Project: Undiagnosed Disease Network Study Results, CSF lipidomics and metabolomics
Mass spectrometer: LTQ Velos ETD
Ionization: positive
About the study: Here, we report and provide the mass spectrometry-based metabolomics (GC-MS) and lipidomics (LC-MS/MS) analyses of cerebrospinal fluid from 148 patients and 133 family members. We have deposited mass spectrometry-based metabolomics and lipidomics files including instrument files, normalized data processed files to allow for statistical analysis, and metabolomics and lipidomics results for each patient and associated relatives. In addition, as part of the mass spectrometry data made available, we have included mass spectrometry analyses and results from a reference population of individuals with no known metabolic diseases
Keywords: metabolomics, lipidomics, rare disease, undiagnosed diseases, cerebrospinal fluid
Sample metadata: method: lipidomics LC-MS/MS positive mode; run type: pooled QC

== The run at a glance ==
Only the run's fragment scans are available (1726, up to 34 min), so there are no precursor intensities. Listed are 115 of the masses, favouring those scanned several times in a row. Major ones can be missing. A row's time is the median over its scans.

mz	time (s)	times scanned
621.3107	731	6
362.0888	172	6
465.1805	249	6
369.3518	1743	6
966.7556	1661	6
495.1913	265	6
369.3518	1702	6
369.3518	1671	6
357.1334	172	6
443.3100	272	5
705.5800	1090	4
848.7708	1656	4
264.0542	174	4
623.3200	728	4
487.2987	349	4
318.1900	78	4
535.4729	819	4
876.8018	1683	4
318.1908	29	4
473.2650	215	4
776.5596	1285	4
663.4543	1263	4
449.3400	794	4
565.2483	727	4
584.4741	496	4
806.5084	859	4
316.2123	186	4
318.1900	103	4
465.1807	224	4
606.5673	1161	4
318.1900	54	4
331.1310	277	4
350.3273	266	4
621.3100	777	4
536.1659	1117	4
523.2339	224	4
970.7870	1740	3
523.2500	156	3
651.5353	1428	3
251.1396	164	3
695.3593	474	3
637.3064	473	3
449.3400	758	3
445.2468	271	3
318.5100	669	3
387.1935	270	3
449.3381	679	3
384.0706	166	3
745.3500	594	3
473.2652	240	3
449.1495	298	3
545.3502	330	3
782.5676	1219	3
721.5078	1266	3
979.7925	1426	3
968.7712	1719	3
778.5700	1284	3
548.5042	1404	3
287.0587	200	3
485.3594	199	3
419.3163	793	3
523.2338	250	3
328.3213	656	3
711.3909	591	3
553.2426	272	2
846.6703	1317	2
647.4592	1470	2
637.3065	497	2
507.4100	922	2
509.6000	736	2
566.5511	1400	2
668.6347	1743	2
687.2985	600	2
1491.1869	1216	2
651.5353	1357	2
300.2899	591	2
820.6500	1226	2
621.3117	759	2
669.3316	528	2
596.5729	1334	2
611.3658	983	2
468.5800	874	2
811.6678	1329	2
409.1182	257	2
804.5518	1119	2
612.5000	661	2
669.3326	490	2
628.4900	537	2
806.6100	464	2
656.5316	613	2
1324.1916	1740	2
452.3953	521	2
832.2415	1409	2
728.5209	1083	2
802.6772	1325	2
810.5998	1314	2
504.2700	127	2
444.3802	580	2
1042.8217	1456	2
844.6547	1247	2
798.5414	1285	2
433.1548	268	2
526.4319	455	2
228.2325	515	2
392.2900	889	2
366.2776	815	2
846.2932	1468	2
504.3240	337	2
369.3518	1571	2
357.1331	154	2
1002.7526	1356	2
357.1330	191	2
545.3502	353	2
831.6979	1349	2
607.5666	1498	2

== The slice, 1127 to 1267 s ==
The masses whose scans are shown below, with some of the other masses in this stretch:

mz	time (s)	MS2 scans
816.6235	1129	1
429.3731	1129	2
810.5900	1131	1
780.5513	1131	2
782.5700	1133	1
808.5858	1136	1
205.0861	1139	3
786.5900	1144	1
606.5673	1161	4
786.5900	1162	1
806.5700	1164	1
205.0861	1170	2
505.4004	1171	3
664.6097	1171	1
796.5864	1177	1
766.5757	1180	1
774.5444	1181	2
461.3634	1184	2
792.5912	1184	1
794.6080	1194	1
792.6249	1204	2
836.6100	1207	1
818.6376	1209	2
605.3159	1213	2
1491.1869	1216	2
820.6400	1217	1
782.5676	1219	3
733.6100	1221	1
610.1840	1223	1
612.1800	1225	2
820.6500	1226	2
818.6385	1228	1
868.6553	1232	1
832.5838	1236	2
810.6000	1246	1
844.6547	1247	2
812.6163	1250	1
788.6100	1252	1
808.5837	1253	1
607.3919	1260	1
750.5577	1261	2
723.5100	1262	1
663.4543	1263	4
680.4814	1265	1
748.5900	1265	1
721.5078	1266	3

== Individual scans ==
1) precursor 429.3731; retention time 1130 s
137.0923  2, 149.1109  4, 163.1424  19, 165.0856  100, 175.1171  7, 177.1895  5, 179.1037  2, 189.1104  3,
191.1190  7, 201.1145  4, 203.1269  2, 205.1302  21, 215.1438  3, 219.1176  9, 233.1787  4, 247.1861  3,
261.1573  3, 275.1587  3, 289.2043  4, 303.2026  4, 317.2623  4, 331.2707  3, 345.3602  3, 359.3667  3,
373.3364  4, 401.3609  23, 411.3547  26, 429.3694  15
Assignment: Ion formula C29H49O2+; adduct and structure open. A better scan would help confirm this. Some main peaks are unassigned, so the spectrum may be mixed.

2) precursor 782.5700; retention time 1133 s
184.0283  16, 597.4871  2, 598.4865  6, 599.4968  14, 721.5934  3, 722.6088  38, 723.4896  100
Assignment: Tentative composition C44H81NO8P+.

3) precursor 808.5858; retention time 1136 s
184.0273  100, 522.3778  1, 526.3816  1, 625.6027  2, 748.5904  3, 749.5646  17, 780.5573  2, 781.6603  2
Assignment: Tentative composition C46H83NO8P+. A better scan would help confirm this.

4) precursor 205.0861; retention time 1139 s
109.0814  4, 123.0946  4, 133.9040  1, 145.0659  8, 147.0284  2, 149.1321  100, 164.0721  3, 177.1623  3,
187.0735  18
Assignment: Tentative composition C12H13O3+. A better scan would help confirm this. Some main peaks are unassigned, so the spectrum may be mixed.

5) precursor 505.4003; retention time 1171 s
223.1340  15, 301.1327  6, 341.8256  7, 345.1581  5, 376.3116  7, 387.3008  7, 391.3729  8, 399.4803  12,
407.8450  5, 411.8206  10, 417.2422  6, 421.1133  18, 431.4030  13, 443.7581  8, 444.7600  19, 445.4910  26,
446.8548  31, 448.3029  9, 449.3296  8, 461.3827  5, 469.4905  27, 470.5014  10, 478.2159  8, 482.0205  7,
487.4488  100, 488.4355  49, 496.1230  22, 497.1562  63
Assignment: Tentative composition C30H53N2O4+. A better scan would help confirm this. Some main peaks are unassigned, so the spectrum may be mixed.

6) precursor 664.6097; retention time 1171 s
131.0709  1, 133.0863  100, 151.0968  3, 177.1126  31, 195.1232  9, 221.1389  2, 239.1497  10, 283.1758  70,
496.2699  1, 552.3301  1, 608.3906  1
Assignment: Tentative composition C38H82NO7+. (p = 0.58).
Annotated peaks:
- 195.1232 C8H19O5+
- 239.1497 C10H23O6+
- 283.1758 C12H27O7+
Structure candidates for C38H78O7 [M+NH4]+, most likely first:
- CCCCCCCCCCCCCCCCCCCCCCCCCCOCCOCCOCCOCCOCCOCCO (in silico) 19%
- other 81%

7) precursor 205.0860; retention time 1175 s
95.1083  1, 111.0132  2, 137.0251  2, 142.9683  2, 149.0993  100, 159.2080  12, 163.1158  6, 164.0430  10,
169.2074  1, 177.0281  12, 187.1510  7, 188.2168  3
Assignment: Tentative composition C12H13O3+. A better scan would help confirm this. Some main peaks are unassigned, so the spectrum may be mixed.

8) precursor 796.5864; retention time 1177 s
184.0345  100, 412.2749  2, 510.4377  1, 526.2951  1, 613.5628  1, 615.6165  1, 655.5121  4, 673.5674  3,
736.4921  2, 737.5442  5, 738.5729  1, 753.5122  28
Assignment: Ion formula C45H83NO8P+; adduct and structure open. A better scan would help confirm this.

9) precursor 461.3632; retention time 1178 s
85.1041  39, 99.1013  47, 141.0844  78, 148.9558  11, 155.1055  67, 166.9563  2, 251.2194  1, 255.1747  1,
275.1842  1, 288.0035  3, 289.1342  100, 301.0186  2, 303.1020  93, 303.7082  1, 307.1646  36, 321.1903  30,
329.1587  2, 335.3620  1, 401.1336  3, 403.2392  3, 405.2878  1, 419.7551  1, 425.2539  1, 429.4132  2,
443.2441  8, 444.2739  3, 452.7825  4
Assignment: Tentative composition C29H49O4+. A better scan would help confirm this. Some main peaks are unassigned, so the spectrum may be mixed.

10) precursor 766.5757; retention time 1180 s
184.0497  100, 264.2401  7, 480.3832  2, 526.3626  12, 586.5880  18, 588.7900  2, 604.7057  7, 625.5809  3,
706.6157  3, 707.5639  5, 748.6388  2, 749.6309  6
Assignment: Tentatively the lipid PC 36:3 (C44H82NO8P, [M+H-H2O]+). A better scan would help confirm this. (p = 0.66)

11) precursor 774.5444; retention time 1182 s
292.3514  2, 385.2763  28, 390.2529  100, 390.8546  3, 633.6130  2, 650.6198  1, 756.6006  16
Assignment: Tentative composition C45H77NO7P+. (p = 0.73).
Annotated peaks:
- 385.2763 C28H35N+•

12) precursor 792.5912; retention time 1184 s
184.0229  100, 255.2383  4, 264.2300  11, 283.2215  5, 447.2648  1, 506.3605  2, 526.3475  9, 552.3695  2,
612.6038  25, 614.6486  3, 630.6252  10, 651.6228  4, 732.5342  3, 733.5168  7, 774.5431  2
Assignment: Tentative composition C46H83NO7P+.

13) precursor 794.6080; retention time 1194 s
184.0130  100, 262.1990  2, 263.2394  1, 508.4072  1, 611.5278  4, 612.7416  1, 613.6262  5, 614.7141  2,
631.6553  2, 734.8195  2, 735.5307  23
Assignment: Tentative composition C46H85NO7P+. Another ion of the same compound would help confirm this. (p = 0.70)

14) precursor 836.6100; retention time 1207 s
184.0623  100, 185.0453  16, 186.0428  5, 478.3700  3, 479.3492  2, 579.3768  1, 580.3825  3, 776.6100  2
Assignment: Tentative composition C44H86NO13+. A better scan would help confirm this. Some main peaks are unassigned, so the spectrum may be mixed.

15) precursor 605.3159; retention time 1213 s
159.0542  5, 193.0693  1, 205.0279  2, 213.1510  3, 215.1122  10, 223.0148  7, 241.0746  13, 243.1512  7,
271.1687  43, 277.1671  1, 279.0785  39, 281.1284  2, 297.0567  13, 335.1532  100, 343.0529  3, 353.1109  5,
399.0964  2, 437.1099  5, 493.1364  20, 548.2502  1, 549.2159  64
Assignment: Ion formula C33H51O6P2+; adduct and structure open. A better scan would help confirm this.

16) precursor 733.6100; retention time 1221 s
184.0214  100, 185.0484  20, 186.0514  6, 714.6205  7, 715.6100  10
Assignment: Tentative composition C42H86O7P+. A better scan would help confirm this. Some main peaks are unassigned, so the spectrum may be mixed.

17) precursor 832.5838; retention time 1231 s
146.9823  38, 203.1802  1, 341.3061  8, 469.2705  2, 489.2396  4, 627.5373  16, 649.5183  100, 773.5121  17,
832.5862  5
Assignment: Tentatively the lipid PC 38:4 (C46H84NO8P, [M+Na]+). (p = 0.50).
Annotated peaks:
- 146.9823 C2H5NaO4P+
- 341.3061 C21H41O3+
- 489.2396 C25H39NaO6P+
- 627.5373 C41H71O4+
- 773.5121 C43H75NaO8P+ (loss of C3H9N)
- 832.5862 precursor

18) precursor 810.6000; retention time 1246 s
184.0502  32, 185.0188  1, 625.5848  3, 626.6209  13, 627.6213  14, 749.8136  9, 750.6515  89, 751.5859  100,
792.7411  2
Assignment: Tentative composition C46H85NO8P+.

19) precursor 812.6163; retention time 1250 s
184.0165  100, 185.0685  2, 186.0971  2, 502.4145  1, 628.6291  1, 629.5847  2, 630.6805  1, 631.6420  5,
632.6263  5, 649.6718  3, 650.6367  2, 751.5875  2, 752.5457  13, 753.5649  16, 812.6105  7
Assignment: Probably PC 38:3, C46H86NO8P, as [M+H]+. A better scan would help confirm this. (p = 0.90).
Annotated peaks:
- 184.0165 C7H7NO3P+
- 631.6420 C43H83O2+ (loss of C3H4NO6P)
- 812.6105 precursor

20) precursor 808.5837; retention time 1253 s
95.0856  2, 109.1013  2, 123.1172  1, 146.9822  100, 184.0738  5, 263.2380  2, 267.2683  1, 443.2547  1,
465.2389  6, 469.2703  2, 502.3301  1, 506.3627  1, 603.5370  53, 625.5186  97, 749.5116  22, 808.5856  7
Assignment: C44H84NNaO8P+; most likely C44H84NO8P as [M+Na]+. No structure assigned. (p = 0.70). Likely class: Glycerophospholipids.
Annotated peaks:
- 146.9822 C2H5NaO4P+
- 465.2389 C23H39NaO6P+
- 603.5370 C39H71O4+
- 749.5116 C41H75NaO8P+ (loss of C3H9N)
- 808.5856 precursor

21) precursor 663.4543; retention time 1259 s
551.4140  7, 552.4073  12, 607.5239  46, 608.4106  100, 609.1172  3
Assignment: Ion formula C42H64O4P+; adduct and structure open. A better scan would help confirm this.

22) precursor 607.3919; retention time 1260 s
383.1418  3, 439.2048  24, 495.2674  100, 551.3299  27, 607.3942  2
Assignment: C38H56O4P+; most likely C38H55O4P as [M+H]+. No structure assigned. (p = 0.88). Likely class: Organic phosphoric acids and derivatives.
Annotated peaks:
- 439.2048 C26H32O4P+ (loss of C12H24)
- 495.2674 C30H40O4P+ (loss of C8H16)
- 551.3299 C34H48O4P+ (loss of C4H8)
- 607.3942 precursor
Structure candidates for C38H55O4P [M+H]+, most likely first:
- CC(C)(C)c1ccc(OP(=O)(Oc2ccc(C(C)(C)C)cc2C(C)(C)C)Oc2ccc(C(C)(C)C)cc2C(C)(C)C)cc1 (in silico) 16%
- (2-tert-butylphenyl) bis(2,4-ditert-butylphenyl) phosphate, CC(C)(C)c1ccc(OP(=O)(Oc2ccccc2C(C)(C)C)Oc2ccc(C(C)(C)C)cc2C(C)(C)C)c(C(C)(C)C)c1 4%
- other 80%

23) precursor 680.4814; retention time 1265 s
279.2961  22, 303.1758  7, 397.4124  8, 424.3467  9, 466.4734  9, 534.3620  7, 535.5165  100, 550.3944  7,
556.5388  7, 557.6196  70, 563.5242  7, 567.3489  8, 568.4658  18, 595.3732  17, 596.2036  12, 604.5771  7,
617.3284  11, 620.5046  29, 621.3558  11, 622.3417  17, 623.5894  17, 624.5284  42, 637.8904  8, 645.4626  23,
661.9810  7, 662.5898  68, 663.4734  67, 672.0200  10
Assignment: Tentative composition C42H67NO4P+. Another ion of the same compound would help confirm this.

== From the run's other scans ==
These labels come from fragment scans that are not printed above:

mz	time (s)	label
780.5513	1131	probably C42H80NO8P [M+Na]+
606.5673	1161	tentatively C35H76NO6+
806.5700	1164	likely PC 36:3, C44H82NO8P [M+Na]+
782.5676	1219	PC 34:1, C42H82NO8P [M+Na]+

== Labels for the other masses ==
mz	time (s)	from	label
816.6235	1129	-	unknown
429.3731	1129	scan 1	probably C29H49O2+ (the spectrum may be mixed)
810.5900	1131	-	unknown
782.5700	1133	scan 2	tentatively C44H81NO8P+
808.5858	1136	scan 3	tentatively C46H83NO8P+
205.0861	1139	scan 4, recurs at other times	tentatively C12H13O3+ (the spectrum may be mixed) (perhaps background, or a peak's tail)
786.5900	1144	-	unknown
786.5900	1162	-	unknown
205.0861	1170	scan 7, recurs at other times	tentatively C12H13O3+ (the spectrum may be mixed) (perhaps background, or a peak's tail)
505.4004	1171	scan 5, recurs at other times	tentatively C30H53N2O4+ (the spectrum may be mixed) (perhaps background, or a peak's tail)
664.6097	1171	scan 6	tentatively C38H82NO7+
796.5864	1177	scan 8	probably C45H83NO8P+
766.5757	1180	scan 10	tentatively PC 36:3, C44H82NO8P [M+H-H2O]+
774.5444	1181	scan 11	tentatively C45H77NO7P+
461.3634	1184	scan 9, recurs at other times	tentatively C29H49O4+ (the spectrum may be mixed) (perhaps background, or a peak's tail)
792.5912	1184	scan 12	tentatively C46H83NO7P+
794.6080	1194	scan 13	tentatively C46H85NO7P+
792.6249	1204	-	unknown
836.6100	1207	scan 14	tentatively C44H86NO13+ (the spectrum may be mixed)
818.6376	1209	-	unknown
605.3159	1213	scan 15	probably C33H51O6P2+
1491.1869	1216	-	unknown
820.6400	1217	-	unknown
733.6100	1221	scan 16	tentatively C42H86O7P+ (the spectrum may be mixed)
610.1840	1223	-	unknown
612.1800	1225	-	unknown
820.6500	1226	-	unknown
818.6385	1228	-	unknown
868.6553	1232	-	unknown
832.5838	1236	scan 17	tentatively PC 38:4, C46H84NO8P [M+Na]+
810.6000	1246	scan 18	tentatively C46H85NO8P+
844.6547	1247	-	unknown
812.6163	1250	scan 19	likely PC 38:3, C46H86NO8P [M+H]+
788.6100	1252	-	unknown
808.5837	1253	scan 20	probably C44H84NO8P [M+Na]+
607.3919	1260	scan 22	probably C38H55O4P [M+H]+
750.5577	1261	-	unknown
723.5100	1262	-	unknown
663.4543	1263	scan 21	probably C42H64O4P+
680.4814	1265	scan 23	tentatively C42H67NO4P+
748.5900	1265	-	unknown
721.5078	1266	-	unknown